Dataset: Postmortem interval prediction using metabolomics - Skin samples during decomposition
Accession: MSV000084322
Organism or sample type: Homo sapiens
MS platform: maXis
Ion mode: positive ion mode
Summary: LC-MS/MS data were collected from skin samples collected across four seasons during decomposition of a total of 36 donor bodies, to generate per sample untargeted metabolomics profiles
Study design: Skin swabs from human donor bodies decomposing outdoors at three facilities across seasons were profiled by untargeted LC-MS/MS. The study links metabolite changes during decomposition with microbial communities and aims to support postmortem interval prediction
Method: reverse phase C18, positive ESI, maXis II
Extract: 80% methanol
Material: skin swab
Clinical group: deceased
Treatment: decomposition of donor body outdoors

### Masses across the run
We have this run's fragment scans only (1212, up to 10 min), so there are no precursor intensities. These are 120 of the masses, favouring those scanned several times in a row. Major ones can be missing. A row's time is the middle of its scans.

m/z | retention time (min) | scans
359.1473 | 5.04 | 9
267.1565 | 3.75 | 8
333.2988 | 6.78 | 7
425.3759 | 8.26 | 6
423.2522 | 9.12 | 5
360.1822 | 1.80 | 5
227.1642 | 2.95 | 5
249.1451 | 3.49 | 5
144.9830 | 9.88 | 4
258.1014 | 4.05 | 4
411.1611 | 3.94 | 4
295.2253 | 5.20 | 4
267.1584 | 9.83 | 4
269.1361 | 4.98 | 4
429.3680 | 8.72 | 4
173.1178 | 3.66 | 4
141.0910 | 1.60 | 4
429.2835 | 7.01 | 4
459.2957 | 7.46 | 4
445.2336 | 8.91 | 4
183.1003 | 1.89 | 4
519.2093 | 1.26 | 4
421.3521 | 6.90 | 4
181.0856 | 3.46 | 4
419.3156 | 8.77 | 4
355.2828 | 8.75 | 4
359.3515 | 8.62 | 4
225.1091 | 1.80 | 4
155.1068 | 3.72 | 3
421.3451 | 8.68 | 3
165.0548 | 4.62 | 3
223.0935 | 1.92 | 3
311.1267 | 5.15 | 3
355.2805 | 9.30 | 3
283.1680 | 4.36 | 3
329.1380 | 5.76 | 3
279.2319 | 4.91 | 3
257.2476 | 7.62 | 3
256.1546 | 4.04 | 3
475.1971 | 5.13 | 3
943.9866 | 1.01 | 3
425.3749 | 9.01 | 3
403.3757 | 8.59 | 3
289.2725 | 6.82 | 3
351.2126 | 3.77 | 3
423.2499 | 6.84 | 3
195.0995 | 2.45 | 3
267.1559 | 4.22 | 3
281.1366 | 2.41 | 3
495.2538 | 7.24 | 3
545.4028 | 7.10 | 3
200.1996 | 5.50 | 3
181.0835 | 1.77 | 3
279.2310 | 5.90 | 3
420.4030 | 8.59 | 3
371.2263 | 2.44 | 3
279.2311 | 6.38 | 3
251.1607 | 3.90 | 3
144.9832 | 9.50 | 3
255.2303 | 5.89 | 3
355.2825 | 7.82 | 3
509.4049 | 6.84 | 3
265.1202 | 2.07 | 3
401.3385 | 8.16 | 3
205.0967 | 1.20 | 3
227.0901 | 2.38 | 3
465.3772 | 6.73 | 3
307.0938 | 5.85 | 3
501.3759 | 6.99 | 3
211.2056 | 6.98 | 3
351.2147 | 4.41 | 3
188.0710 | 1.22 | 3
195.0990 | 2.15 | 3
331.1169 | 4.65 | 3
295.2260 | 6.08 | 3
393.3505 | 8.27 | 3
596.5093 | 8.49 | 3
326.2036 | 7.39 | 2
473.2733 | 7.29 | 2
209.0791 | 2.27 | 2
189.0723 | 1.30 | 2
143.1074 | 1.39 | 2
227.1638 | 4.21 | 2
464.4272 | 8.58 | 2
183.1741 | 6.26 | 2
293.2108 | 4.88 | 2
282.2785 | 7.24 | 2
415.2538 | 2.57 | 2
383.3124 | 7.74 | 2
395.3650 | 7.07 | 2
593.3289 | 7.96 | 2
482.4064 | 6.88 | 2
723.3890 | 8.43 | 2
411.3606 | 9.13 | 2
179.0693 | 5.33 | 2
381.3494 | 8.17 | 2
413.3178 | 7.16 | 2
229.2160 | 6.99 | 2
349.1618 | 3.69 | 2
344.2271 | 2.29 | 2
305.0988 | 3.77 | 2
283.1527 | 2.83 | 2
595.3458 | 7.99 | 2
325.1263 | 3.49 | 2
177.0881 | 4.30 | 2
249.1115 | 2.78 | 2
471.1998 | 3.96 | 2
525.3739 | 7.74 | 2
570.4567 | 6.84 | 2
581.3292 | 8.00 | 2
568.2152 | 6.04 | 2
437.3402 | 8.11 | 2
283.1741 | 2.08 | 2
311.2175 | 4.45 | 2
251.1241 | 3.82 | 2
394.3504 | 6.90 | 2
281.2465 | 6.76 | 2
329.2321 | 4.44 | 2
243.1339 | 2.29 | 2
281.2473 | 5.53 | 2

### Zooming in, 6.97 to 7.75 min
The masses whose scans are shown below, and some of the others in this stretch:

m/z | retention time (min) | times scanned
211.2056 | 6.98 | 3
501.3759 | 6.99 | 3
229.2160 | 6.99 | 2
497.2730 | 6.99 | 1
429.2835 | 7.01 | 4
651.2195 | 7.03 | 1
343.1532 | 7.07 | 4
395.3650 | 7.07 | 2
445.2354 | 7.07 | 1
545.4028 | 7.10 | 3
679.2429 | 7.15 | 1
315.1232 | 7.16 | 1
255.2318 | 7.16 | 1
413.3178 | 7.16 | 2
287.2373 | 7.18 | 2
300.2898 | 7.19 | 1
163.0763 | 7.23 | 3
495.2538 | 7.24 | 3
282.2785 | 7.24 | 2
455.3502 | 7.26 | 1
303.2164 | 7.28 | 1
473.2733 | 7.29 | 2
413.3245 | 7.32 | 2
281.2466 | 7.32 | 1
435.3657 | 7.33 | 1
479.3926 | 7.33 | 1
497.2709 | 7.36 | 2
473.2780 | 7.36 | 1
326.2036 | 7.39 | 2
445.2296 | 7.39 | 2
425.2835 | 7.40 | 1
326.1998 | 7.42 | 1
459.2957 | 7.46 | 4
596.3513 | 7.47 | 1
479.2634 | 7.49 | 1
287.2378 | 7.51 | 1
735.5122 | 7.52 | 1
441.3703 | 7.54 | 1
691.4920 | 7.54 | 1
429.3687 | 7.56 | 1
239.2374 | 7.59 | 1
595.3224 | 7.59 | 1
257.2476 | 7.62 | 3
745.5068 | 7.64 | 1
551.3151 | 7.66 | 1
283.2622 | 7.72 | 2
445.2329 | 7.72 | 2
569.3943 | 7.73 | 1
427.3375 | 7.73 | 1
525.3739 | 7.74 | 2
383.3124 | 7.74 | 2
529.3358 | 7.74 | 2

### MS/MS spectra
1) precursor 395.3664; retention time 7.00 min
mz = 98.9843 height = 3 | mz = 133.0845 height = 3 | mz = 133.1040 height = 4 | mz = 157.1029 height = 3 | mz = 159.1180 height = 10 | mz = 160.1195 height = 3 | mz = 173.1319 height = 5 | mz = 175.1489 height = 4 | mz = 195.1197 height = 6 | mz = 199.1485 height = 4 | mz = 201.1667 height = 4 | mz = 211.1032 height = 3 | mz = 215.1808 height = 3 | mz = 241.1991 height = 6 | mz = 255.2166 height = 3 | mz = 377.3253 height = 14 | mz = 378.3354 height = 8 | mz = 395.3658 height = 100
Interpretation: Ion formula probably C29H47+. A better scan would help confirm this.

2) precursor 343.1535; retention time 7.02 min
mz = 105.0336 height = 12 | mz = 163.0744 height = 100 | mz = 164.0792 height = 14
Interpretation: [M+H]+ of C20H22O5; best candidate, uncertain: Di(propylene glycol) dibenzoate, CC(COCC(C)OC(=O)c1ccccc1)OC(=O)c1ccccc1. Likely class: Benzene and substituted derivatives.
Chance of each structure for C20H22O5 [M+H]+:
61% Di(propylene glycol) dibenzoate, CC(COCC(C)OC(=O)c1ccccc1)OC(=O)c1ccccc1
11% 2-(2-benzoyloxypropoxy)propyl benzoate, CC(COC(=O)c1ccccc1)OCC(C)OC(=O)c1ccccc1
10% 3-(3-benzoyloxypropoxy)propyl benzoate, O=C(OCCCOCCCOC(=O)c1ccccc1)c1ccccc1
9% 2-(1-benzoyloxypropan-2-yloxy)propyl benzoate, CC(COC(=O)c1ccccc1)OC(C)COC(=O)c1ccccc1
9% none of these
Fragment ions:
105.0336 = C7H5O+
163.0744 = C10H11O2+

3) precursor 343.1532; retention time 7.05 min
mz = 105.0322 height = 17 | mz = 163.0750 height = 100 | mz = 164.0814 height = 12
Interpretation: Likely Di(propylene glycol) dibenzoate, CC(COCC(C)OC(=O)c1ccccc1)OC(=O)c1ccccc1 (C20H22O5, [M+H]+). A better scan would help confirm this.
Chance of each structure for C20H22O5 [M+H]+:
74% Di(propylene glycol) dibenzoate, CC(COCC(C)OC(=O)c1ccccc1)OC(=O)c1ccccc1
5% 2-(2-benzoyloxypropoxy)propyl benzoate, CC(COC(=O)c1ccccc1)OCC(C)OC(=O)c1ccccc1
21% none of these
Fragment ions:
105.0322 = C7H5O+ benzoyl
163.0750 = C10H11O2+ (*CC(C)OC(=O)c1ccccc1)

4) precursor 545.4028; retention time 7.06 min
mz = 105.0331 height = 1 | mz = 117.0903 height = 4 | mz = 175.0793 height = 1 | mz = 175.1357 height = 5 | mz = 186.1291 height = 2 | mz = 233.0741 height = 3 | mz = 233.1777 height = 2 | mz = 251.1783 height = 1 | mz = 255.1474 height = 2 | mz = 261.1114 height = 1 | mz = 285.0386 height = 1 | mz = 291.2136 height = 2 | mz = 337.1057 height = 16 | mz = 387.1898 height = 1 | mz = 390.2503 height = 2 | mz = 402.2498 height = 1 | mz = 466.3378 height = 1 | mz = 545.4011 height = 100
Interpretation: Ion formula probably C28H58NaO8+. This ion alone may not settle the call.

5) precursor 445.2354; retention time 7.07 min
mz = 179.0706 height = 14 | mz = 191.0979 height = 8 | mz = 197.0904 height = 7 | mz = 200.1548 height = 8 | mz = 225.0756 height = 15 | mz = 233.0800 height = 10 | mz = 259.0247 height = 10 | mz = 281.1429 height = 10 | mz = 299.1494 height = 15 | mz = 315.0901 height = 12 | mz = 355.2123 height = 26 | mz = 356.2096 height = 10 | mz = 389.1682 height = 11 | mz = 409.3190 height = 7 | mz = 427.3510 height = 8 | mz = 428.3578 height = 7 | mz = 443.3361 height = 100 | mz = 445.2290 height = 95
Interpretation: Ion formula probably C20H39NaO7P+. The call may need more than this one scan.

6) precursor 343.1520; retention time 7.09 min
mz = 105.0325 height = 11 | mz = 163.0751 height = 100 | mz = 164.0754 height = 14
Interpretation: Likely Di(propylene glycol) dibenzoate, CC(COCC(C)OC(=O)c1ccccc1)OC(=O)c1ccccc1 (C20H22O5, [M+H]+). A better scan would help confirm this.
Chance of each structure for C20H22O5 [M+H]+:
74% Di(propylene glycol) dibenzoate, CC(COCC(C)OC(=O)c1ccccc1)OC(=O)c1ccccc1
5% 2-(2-benzoyloxypropoxy)propyl benzoate, CC(COC(=O)c1ccccc1)OCC(C)OC(=O)c1ccccc1
21% none of these
Fragment ions:
105.0325 = C7H5O+ benzoyl
163.0751 = C10H11O2+ (*CC(C)OC(=O)c1ccccc1)

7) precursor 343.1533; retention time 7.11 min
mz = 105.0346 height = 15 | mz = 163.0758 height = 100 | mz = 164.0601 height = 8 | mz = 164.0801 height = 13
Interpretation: Likely Di(propylene glycol) dibenzoate, CC(COCC(C)OC(=O)c1ccccc1)OC(=O)c1ccccc1 or a close isomer (C20H22O5, [M+H]+). A better scan would help confirm this.
Chance of each structure for C20H22O5 [M+H]+:
39% Di(propylene glycol) dibenzoate, CC(COCC(C)OC(=O)c1ccccc1)OC(=O)c1ccccc1
9% 2-(2-benzoyloxypropoxy)propyl benzoate, CC(COC(=O)c1ccccc1)OCC(C)OC(=O)c1ccccc1
8% 3-(3-benzoyloxypropoxy)propyl benzoate, O=C(OCCCOCCCOC(=O)c1ccccc1)c1ccccc1
7% 2-(1-benzoyloxypropan-2-yloxy)propyl benzoate, CC(COC(=O)c1ccccc1)OC(C)COC(=O)c1ccccc1
37% none of these
Fragment ions:
105.0346 = C7H5O+
163.0758 = C10H11O2+

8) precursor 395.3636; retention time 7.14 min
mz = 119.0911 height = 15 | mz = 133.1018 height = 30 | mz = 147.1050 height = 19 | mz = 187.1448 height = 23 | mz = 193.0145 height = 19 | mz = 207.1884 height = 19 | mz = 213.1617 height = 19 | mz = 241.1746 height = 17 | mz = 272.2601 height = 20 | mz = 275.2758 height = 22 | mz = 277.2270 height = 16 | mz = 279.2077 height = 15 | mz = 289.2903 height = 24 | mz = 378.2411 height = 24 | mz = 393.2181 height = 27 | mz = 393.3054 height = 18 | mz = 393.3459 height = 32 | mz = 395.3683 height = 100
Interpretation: Ion formula probably C29H47+. A better scan would help confirm this. Much of the strong signal is not assigned to this ion.

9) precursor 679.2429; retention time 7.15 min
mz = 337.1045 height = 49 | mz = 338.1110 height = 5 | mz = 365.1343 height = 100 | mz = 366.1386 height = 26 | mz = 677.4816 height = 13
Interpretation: Unknown.

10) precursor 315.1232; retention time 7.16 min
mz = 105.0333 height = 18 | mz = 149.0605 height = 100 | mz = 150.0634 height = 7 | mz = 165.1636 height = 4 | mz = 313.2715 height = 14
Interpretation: Likely Diethylene glycol dibenzoate, O=C(OCCOCCOC(=O)c1ccccc1)c1ccccc1 (C18H18O5, [M+H]+).
Chance of each structure for C18H18O5 [M+H]+:
87% Diethylene glycol dibenzoate, O=C(OCCOCCOC(=O)c1ccccc1)c1ccccc1
13% none of these
Fragment ions:
105.0333 = C7H5O+ benzoyl
149.0605 = C9H9O2+ (*CCOC(=O)c1ccccc1)

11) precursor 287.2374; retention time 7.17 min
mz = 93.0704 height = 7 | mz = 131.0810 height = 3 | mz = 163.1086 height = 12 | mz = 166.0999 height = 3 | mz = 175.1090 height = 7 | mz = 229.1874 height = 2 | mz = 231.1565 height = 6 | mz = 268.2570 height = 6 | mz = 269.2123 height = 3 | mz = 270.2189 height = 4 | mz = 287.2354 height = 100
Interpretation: Ion formula probably C20H31O+. A better scan would help confirm this.

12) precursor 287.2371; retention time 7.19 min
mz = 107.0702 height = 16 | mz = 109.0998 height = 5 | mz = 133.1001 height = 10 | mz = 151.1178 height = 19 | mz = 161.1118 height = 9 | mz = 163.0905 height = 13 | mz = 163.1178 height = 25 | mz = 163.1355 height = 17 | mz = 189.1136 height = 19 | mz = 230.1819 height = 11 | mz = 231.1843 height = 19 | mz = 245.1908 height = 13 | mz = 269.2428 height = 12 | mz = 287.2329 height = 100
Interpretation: Mass differences fit C3H6 to 245.1908.

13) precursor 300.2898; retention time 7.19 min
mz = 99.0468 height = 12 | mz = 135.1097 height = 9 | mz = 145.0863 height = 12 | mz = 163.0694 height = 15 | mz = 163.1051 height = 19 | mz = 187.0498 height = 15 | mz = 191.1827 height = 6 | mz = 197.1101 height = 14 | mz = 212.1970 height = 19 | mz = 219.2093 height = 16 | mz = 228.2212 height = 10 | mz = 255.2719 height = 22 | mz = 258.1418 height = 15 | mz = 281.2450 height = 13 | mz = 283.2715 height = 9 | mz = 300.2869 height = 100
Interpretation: Ion formula probably C18H38NO2+. A better scan would help confirm this. Much of the strong signal is not assigned to this ion.

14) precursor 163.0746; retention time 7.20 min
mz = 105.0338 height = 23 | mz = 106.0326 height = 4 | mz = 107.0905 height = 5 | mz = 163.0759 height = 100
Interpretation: Composition C10H11O2+; not identified further.
Chance of each structure for C10H10O2 [M+H]+:
7% Allyl benzoate, C=CCOC(=O)c1ccccc1
7% Benzoylacetone, CC(=O)CC(=O)c1ccccc1
7% 5-methylidene-4-oxatricyclo[5.2.1.02,6]dec-8-en-3-one, C=C1OC(=O)C2C3C=CC(C3)C12
4% 1-(7-methoxycyclohepta-1,3,4,6-tetraen-1-yl)ethanone, COC1=CC=C=CC=C1C(C)=O
4% [6-(2-methoxyethenyl)cyclohexa-2,4-dien-1-ylidene]methanone, COC=CC1C=CC=CC1=C=O
71% none of these
Fragment ions:
105.0338 = C7H5O+
163.0759 = C10H11O2+ (precursor)

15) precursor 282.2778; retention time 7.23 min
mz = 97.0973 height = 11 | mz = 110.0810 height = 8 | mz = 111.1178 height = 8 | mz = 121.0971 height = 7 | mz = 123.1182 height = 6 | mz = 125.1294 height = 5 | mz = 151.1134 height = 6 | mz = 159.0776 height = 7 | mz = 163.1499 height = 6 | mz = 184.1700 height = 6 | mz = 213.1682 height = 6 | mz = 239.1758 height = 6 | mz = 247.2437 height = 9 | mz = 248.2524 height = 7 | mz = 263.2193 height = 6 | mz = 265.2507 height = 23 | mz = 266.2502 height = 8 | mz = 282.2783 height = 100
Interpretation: Ion C18H36NO+, likely [M+H]+ of C18H35NO; structure open.

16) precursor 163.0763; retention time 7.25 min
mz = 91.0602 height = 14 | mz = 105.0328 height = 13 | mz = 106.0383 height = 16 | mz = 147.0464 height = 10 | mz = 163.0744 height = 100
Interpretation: Composition C10H11O2+; not identified further. A better scan would help confirm this.

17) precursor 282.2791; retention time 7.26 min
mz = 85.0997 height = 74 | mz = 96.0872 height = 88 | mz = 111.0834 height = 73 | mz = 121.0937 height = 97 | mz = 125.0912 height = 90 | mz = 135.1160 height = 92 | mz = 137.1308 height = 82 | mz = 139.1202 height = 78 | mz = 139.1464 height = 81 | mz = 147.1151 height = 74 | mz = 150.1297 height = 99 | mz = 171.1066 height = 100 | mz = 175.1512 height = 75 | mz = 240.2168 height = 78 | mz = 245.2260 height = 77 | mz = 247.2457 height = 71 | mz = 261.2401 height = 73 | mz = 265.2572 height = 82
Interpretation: Ion formula probably C18H36NO+. Much of the strong signal is not assigned to this ion.

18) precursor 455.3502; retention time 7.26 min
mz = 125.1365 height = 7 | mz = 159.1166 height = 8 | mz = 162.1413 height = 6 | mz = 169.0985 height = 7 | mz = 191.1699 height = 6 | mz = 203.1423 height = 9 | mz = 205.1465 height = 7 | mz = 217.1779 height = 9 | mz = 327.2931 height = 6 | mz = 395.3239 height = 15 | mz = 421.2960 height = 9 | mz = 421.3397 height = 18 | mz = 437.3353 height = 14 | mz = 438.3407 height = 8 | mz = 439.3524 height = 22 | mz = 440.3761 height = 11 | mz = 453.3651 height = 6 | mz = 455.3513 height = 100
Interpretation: Ion formula probably C30H47O3+.

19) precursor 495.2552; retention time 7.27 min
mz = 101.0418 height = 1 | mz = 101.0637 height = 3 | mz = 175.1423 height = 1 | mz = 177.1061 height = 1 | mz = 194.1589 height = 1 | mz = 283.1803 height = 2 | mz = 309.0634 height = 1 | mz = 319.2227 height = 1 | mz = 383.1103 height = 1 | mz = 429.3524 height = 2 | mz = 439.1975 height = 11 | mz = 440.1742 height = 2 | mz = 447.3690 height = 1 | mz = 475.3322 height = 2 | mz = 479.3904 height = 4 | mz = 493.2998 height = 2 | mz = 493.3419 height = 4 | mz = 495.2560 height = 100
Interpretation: Mass differences fit C4H8 to 439.1975, C6H8O6 to 319.2227.

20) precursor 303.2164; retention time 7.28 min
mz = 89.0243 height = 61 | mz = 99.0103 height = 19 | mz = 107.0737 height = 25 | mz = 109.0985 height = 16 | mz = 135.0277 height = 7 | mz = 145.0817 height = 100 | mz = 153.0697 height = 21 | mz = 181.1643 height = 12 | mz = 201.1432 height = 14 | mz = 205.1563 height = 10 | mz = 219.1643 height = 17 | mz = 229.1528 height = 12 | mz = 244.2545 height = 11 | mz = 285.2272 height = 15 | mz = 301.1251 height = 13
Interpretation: Composition C16H31O5+; not identified further. A better scan would help confirm this. Much of the strong signal is not assigned to this ion.

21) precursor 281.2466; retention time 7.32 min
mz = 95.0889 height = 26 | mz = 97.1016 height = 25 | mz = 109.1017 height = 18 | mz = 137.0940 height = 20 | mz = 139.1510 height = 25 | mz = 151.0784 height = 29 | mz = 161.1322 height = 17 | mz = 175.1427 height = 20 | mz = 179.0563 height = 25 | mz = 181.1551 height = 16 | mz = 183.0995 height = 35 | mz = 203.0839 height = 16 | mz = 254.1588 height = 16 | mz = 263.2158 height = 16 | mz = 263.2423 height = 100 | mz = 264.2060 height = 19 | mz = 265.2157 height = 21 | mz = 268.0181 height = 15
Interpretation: Composition C18H33O2+; not identified further. A better scan would help confirm this. Much of the strong signal is not assigned to this ion.

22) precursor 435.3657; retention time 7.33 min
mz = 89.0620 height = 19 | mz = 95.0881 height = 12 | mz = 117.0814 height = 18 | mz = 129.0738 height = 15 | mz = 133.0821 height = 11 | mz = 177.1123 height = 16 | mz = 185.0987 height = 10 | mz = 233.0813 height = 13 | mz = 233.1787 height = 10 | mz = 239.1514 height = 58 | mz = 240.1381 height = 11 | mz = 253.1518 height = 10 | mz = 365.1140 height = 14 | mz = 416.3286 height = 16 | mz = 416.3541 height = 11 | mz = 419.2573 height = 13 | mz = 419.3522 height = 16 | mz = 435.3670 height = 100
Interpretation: Ion formula probably C24H51O6+.

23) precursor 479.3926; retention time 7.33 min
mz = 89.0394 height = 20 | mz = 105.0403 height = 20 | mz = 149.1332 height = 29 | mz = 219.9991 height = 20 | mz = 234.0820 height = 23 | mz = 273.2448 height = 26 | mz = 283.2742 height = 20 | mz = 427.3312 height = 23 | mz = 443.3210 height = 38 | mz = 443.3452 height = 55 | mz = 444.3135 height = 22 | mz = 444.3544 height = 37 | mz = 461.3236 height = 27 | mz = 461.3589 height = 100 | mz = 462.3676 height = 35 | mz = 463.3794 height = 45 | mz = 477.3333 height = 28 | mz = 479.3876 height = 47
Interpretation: Mass differences fit NH3 to 462.3676, H2O + NH3 to 444.3544. Fragments with one fitting formula: 149.1332 C11H17+.

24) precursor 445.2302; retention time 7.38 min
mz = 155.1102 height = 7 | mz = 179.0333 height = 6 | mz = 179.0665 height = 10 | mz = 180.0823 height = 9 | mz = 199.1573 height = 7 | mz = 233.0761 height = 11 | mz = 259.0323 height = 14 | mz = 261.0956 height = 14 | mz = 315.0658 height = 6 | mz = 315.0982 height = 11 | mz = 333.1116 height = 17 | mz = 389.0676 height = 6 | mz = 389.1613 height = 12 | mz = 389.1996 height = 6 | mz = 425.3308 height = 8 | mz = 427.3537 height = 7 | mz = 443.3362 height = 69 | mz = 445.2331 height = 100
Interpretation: Ion formula probably C20H39NaO7P+. The call may need more than this one scan.

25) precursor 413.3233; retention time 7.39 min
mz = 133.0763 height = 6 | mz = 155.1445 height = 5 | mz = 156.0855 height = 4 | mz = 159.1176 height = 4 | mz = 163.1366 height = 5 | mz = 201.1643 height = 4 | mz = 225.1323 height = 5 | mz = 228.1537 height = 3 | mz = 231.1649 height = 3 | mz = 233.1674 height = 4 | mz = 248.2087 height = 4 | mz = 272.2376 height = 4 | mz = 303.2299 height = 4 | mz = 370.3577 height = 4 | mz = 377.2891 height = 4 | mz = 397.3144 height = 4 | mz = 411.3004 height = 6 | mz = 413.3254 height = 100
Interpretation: Ion formula probably C22H46NaO5+. This ion alone may not settle the call.

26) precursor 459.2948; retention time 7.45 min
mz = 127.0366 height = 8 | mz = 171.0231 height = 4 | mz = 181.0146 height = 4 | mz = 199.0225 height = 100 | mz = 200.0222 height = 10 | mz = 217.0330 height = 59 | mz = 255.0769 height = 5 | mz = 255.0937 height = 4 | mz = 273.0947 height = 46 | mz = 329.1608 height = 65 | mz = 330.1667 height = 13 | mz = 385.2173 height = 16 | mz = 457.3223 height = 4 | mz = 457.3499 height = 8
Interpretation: Ion C24H43O8+, likely [M+H]+ of C24H42O8; structure open.
Chance of each structure for C24H42O8 [M+H]+:
40% tetrabutyl butane-1,2,3,4-tetracarboxylate, CCCCOC(=O)CC(C(=O)OCCCC)C(CC(=O)OCCCC)C(=O)OCCCC
10% tetrakis(2-methylpropyl) butane-1,2,3,4-tetracarboxylate, CC(C)COC(=O)CC(C(=O)OCC(C)C)C(CC(=O)OCC(C)C)C(=O)OCC(C)C
4% tetrabutan-2-yl butane-1,2,3,4-tetracarboxylate, CCC(C)OC(=O)CC(C(=O)OC(C)CC)C(CC(=O)OC(C)CC)C(=O)OC(C)CC
4% tetrabutyl butane-1,2,2,4-tetracarboxylate, CCCCOC(=O)CCC(CC(=O)OCCCC)(C(=O)OCCCC)C(=O)OCCCC
42% none of these
Fragment ions:
181.0146 = C8H5O5+
199.0225 = C8H7O6+
217.0330 = C8H9O7+
273.0947 = C12H17O7+
329.1608 = C16H25O7+

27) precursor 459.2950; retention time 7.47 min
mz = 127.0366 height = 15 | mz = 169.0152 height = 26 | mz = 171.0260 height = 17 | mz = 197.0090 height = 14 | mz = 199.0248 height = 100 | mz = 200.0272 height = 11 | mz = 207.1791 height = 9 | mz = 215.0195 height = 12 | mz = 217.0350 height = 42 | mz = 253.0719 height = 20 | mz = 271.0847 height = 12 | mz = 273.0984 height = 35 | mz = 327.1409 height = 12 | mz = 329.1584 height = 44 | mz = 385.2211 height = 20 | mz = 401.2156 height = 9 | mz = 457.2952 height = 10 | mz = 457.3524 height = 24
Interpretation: Ion formula probably C24H43O8+.
Fragment ions:
197.0090 = C8H5O6+
199.0248 = C8H7O6+
215.0195 = C8H7O7+
217.0350 = C8H9O7+
273.0984 = C12H17O7+
329.1584 = C16H25O7+
385.2211 = C20H33O7+
401.2156 = C20H33O8+

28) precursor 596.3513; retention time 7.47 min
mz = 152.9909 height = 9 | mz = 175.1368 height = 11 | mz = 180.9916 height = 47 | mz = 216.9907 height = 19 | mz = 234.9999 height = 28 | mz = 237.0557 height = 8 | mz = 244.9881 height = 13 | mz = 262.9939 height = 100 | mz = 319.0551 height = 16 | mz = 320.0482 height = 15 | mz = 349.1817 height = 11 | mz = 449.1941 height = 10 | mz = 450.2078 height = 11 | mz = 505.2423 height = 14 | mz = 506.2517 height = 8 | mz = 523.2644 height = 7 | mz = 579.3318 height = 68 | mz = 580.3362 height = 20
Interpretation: Ion formula probably C28H55NO10P+.
Fragment ions:
180.9916 = C4H6O6P+
216.9907 = C7H6O6P+
234.9999 = C7H8O7P+
237.0557 = C15H9O3+
262.9939 = C8H8O8P+
523.2644 = C24H44O10P+
579.3318 = C28H52O10P+

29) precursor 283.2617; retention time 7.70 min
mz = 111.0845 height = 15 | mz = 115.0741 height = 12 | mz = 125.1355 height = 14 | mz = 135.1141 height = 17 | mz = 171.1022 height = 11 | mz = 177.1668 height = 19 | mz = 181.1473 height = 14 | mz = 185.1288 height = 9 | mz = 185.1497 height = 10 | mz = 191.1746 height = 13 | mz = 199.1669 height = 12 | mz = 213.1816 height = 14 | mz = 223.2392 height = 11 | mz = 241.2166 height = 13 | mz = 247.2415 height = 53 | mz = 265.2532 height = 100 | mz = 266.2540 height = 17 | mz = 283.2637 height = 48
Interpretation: Composition C18H35O2+; not identified further.
Fragment ions:
115.0741 = C6H11O2+
241.2166 = C15H29O2+
247.2415 = C18H31+
265.2532 = C18H33O+
283.2637 = C18H35O2+ (precursor)

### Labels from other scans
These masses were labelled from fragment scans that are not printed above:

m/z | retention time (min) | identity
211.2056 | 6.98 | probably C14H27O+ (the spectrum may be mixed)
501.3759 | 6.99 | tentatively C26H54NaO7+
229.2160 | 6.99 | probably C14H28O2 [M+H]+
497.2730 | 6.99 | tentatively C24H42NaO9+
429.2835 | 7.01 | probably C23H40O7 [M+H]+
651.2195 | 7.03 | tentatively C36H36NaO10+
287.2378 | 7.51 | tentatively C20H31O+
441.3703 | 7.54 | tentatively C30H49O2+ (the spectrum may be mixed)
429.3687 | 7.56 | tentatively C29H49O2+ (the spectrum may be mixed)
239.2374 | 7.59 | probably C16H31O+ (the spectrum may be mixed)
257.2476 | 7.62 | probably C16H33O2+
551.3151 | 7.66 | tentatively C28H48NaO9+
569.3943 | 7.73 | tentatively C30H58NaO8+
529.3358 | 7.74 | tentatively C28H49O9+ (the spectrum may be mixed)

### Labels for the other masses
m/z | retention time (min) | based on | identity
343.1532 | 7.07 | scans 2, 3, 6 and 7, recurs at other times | likely Di(propylene glycol) dibenzoate, C20H22O5 [M+H]+, usually a lab contaminant (perhaps background, or a peak's tail)
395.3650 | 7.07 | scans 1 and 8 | tentatively C29H47+
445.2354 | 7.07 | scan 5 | tentatively C20H39NaO7P+
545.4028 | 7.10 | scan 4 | tentatively C28H58NaO8+
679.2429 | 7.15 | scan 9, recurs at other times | unknown (perhaps background, or a peak's tail)
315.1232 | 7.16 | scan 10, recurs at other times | likely Diethylene glycol dibenzoate, C18H18O5 [M+H]+, usually a lab contaminant (perhaps background, or a peak's tail)
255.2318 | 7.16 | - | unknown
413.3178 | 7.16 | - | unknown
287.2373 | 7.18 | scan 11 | tentatively C20H31O+
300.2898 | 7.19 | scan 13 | tentatively C18H38NO2+ (the spectrum may be mixed)
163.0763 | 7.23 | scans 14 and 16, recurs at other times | C10H11O2+ (perhaps background, or a peak's tail)
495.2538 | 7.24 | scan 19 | unknown
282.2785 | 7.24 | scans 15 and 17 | probably C18H35NO [M+H]+
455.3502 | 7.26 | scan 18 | tentatively C30H47O3+
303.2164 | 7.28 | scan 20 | probably C16H31O5+ (the spectrum may be mixed)
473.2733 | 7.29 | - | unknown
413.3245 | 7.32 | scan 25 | tentatively C22H46NaO5+
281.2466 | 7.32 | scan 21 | probably C18H33O2+ (the spectrum may be mixed)
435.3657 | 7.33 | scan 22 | tentatively C24H51O6+
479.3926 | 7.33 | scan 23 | unknown
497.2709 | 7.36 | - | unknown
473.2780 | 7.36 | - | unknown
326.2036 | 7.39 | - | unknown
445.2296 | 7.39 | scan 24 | tentatively C20H39NaO7P+
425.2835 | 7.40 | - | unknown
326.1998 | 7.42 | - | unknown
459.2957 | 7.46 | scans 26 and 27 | probably C24H42O8 [M+H]+
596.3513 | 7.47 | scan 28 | tentatively C28H55NO10P+
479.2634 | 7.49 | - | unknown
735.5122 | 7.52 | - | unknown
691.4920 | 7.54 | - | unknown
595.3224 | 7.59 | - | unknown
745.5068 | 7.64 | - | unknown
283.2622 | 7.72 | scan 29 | C18H35O2+
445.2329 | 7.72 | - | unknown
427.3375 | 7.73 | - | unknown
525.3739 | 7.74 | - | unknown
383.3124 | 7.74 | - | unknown